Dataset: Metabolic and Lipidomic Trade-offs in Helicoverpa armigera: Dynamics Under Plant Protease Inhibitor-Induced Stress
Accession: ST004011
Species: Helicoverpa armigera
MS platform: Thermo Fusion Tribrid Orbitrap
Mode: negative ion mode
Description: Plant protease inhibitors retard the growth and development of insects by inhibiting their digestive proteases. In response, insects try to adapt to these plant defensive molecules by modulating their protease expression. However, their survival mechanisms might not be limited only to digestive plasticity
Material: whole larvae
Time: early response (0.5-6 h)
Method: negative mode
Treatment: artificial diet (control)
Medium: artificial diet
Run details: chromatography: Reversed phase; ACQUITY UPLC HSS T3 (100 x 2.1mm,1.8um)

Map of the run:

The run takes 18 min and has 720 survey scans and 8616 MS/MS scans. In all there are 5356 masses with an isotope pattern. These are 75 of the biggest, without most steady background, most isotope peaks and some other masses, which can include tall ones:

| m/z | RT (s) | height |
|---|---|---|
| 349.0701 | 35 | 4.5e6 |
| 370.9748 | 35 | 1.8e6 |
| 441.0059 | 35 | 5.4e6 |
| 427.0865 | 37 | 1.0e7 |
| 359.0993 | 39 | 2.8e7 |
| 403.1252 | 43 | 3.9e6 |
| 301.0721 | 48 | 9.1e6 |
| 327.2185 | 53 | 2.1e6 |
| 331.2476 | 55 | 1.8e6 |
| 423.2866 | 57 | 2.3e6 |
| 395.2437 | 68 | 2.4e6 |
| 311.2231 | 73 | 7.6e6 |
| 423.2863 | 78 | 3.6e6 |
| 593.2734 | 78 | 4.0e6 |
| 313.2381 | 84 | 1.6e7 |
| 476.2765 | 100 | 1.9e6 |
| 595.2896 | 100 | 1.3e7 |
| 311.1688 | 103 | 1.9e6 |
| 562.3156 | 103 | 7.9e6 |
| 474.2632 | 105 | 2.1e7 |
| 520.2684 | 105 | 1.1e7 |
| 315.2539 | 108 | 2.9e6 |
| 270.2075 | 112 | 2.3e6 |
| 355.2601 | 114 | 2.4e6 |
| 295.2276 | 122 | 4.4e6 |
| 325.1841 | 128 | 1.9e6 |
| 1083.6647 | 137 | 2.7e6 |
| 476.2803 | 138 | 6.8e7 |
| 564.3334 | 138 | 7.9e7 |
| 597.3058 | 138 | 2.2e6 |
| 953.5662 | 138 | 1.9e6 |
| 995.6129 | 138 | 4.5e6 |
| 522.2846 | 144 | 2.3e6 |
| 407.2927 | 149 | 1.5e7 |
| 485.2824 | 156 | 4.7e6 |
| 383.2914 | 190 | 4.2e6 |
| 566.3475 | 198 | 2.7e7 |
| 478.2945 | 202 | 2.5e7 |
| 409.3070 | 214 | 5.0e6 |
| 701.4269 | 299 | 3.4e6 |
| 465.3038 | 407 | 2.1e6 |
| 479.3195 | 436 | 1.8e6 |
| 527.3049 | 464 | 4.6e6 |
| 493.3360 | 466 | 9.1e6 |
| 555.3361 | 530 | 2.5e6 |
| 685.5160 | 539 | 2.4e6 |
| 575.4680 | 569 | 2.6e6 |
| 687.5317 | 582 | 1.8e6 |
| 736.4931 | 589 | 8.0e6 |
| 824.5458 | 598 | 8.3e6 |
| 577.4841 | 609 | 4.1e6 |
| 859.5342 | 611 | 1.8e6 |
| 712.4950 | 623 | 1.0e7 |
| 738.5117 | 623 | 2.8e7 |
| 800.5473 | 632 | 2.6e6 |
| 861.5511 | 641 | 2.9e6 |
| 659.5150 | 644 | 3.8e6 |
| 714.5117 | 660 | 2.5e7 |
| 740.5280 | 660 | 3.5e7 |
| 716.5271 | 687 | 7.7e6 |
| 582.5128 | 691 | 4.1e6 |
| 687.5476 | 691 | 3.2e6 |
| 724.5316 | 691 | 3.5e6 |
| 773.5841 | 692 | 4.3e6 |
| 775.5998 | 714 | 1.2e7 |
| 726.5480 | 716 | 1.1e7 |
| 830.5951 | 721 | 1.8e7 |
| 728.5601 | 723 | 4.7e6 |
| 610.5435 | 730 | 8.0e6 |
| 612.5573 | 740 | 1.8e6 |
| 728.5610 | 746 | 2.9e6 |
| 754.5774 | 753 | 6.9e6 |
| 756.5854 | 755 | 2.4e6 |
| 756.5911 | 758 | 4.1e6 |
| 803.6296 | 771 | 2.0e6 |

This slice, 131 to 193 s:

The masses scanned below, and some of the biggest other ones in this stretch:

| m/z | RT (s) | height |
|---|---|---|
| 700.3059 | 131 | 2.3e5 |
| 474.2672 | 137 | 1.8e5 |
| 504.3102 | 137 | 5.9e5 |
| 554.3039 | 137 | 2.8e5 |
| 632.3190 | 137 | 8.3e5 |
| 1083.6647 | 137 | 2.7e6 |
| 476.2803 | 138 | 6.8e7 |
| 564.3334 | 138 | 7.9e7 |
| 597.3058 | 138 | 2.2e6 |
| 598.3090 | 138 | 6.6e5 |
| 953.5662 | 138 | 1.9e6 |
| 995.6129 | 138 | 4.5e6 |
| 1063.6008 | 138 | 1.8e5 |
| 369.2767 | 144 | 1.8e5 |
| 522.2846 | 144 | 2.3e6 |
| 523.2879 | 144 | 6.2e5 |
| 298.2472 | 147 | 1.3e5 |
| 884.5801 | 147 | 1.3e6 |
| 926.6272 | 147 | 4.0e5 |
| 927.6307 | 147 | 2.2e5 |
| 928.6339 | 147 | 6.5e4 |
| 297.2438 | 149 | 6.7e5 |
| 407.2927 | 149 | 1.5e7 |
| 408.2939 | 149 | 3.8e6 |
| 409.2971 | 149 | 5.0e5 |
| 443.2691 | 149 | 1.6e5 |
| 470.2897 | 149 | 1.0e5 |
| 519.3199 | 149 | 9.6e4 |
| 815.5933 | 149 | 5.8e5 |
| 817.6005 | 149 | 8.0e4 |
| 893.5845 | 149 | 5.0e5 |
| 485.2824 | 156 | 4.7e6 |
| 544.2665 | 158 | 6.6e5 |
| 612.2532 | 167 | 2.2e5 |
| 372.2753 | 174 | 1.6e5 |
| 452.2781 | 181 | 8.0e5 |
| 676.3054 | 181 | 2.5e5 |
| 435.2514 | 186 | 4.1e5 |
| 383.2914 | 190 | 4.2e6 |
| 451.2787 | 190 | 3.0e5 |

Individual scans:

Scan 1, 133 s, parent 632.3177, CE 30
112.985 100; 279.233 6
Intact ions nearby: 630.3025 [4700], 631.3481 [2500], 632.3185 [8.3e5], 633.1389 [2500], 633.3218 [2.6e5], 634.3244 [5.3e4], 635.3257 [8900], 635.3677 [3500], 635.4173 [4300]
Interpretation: Ion formula C28H52NNaO11P-; adduct and structure open. This ion alone may not settle the call. Estimated probability 0.98.

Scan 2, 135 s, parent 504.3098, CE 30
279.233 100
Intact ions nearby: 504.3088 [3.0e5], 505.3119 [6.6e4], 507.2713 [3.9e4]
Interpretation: Likely formula C25H48NO7P ([M-H]-, ion C25H47NO7P-). Estimated probability 0.98. Likely class: Glycerophospholipids.
Possible structures for C25H48NO7P [M-H]- (probability):
  CCCCCC=CCC=CCCCCCCCC(=O)OCC(O)COP(=O)(O)OCCN(C)C (in silico): 0.13
  CCCCCC=CCC=CCCCCCCCC(=O)OC(CO)COP(=O)(O)OCCN(C)C: 0.13
  other: 0.74

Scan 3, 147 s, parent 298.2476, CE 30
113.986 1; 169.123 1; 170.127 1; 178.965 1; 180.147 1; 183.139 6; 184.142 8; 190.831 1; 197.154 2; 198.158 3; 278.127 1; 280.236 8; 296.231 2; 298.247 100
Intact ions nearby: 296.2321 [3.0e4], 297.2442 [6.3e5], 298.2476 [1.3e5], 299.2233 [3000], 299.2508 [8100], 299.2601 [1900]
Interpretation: Mass differences fit H2O to 280.236. Ion formula C18H33O3-; adduct and structure open. The selected precursor is its M+1 isotope peak.

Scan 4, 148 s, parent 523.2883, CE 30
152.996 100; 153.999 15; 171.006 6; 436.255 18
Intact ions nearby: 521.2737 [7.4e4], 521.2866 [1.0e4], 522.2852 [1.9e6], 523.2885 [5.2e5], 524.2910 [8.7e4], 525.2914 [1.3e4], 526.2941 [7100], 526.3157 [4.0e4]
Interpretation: Ion formula C24H45NO9P-; adduct and structure open. Estimated probability 0.98. Likely class: Glycerophospholipids. The selected precursor is its M+1 isotope peak.

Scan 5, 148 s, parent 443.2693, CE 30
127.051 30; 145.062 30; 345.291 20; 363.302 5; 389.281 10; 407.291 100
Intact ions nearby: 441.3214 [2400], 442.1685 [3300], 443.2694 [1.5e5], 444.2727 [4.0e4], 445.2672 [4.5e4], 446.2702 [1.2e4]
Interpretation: Mass differences fit HCl to 407.291. Probably FA 18:2 amide of glutamine, C23H40N2O4, as [M+Cl]-. Estimated probability 0.72.

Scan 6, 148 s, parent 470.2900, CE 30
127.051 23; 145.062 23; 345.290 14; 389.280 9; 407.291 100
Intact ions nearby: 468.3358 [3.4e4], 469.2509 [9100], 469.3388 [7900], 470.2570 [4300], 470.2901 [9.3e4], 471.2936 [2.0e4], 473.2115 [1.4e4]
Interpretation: Comes out with scan 5, and together they fit one molecule, C23H40N2O4, as [M+Cl]- there and [M+NO3]- here. Going by this scan only: No confident match or formula.

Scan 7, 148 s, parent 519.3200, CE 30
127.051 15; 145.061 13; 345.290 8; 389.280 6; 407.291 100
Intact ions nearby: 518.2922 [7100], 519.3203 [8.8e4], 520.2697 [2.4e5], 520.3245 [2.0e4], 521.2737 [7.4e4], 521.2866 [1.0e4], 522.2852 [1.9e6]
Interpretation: Formula candidates: C25H48N2O7P-, score 0.56; C27H43N4O6-, score 0.12. The first would be C25H49N2O7P as [M-H]-.

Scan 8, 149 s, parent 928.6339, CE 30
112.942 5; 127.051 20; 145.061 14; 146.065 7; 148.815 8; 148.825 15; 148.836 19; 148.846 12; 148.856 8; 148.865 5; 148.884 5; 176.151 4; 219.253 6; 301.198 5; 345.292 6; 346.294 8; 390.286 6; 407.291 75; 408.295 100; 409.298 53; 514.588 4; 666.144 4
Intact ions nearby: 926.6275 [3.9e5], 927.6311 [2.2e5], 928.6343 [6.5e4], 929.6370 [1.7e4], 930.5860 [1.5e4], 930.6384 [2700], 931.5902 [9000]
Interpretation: No confident match or formula.

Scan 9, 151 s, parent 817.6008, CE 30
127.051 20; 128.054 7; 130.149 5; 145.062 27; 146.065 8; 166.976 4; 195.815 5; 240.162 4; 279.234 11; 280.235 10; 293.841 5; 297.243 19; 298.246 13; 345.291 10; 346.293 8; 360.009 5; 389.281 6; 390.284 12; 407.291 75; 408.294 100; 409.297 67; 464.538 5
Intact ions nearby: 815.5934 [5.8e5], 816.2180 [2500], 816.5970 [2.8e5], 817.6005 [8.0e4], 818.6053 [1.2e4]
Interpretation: Possibly a dimer of the ion at 408.294.

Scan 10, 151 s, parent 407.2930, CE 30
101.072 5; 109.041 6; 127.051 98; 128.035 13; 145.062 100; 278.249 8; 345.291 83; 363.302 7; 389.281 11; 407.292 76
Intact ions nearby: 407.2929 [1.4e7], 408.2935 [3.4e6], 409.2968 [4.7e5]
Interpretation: Comes out with scan 5, and together they fit one molecule, C23H40N2O4, as [M+Cl]- there and [M-H]- here. That would make the ion C23H39N2O4-.

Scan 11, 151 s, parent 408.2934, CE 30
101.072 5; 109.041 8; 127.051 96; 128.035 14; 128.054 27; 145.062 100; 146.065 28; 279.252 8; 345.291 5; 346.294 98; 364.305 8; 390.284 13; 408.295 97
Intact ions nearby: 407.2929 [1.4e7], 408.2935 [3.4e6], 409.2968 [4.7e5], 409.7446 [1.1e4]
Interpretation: Mass differences fit H2O to 390.284. Probably FA 18:2 amide of glutamine, C23H40N2O4, as [M-H]-. The selected precursor is its M+1 isotope peak. Estimated probability 0.78.

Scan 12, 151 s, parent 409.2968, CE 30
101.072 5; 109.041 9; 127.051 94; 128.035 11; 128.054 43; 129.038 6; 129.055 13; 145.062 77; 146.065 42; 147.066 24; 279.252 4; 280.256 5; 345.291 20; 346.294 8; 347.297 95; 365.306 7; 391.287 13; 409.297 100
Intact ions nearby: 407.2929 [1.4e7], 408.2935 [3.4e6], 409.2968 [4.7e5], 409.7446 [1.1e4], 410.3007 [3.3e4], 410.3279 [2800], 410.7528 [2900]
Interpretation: Mass differences fit H2O to 391.287.

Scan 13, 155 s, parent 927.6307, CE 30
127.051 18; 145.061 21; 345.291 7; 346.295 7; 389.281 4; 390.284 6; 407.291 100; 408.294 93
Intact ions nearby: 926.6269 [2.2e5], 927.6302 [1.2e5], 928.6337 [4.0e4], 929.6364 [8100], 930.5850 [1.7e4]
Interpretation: No confident match or formula.

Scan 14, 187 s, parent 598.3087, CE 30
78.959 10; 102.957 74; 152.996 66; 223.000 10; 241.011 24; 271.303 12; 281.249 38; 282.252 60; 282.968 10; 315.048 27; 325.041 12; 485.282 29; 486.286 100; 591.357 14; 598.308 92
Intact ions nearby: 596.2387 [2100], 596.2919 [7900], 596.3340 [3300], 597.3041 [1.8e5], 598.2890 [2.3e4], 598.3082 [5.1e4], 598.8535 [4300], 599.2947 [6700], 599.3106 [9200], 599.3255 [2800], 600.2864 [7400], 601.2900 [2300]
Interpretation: Ion formula C27H50O12P-; adduct and structure open. Estimated probability 0.98. Likely class: Glycerophospholipids. The selected precursor is its M+1 isotope peak.

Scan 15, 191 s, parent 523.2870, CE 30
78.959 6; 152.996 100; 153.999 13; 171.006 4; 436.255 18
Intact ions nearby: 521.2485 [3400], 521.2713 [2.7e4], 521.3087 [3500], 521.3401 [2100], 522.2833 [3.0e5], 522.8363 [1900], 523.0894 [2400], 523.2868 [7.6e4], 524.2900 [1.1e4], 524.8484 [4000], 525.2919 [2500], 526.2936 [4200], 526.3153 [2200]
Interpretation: Ion formula C24H45NO9P-; adduct and structure open. The selected precursor is its M+1 isotope peak. Estimated probability 0.98.

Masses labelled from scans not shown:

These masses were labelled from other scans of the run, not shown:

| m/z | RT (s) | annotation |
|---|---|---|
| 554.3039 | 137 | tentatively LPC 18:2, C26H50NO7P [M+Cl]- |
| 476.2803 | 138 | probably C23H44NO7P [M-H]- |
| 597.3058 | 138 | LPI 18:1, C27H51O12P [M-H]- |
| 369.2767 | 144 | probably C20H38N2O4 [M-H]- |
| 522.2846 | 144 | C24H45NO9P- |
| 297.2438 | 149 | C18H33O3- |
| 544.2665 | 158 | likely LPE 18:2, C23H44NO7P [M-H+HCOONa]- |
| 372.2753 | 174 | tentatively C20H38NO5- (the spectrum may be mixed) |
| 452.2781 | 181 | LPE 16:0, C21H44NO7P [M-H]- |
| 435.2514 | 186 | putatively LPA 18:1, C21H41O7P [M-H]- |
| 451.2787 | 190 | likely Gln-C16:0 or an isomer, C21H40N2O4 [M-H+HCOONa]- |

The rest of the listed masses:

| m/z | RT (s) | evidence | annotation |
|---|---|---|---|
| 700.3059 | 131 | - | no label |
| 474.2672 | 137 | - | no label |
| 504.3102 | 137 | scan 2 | probably C25H48NO7P [M-H]- |
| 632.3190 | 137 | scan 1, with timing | probably C28H52NNaO11P-, though it may just be [M+CF3COO]- of the molecule that gives 554.3039 (tentatively LPC 18:2) |
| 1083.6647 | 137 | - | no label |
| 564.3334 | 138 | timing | probably [M+HCOO]- of the molecule that gives 554.3039 (tentatively LPC 18:2) |
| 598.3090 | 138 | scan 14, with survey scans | probably an isotope peak of 597.3058 |
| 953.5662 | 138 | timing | probably [2M-H]- of the molecule that gives 476.2803 (C23H44NO7P) |
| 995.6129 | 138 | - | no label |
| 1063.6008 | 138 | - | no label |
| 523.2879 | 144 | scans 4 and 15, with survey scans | probably an isotope peak of 522.2846 |
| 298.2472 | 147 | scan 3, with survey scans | probably an isotope peak of 297.2438 |
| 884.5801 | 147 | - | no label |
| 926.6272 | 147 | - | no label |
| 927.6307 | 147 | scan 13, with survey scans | probably an isotope peak of 926.6272 |
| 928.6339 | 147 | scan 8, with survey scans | probably an isotope peak of 926.6272 |
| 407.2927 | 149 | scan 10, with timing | probably [M-H]- of the molecule that gives 443.2691 (likely FA 18:2 amide of glutamine) |
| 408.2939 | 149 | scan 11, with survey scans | probably an isotope peak of 407.2927 |
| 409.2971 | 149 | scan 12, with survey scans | probably an isotope peak of 407.2927 |
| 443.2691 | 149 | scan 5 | likely FA 18:2 amide of glutamine, C23H40N2O4 [M+Cl]- |
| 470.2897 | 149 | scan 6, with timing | probably [M+NO3]- of the molecule that gives 443.2691 (likely FA 18:2 amide of glutamine) |
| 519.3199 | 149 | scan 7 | no label |
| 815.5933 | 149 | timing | probably [2M-H]- of the molecule that gives 443.2691 (likely FA 18:2 amide of glutamine) |
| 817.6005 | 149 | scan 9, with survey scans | probably an isotope peak of 815.5933 |
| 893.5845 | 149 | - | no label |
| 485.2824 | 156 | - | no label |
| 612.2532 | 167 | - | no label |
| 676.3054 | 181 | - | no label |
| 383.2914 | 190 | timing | probably [M-H]- of the molecule that gives 451.2787 (likely Gln-C16:0 or an isomer) |

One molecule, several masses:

- At 137 s, 2 masses probably come from one molecule, tentatively LPC 18:2 (C26H50NO7P): 554.3039 [M+Cl]- and 564.3334 [M+HCOO]-.
- At 138 s, 2 masses probably come from one molecule, C23H44NO7P: 476.2803 [M-H]- and 953.5662 [2M-H]-.
- At 149 s, 4 masses probably come from one molecule, likely FA 18:2 amide of glutamine (C23H40N2O4): 443.2691 [M+Cl]-, 407.2927 [M-H]-, 470.2897 [M+NO3]- and 815.5933 [2M-H]-.
- At 190 s, 2 masses probably come from one molecule, likely Gln-C16:0 or an isomer (C21H40N2O4): 451.2787 [M-H+HCOONa]- and 383.2914 [M-H]-.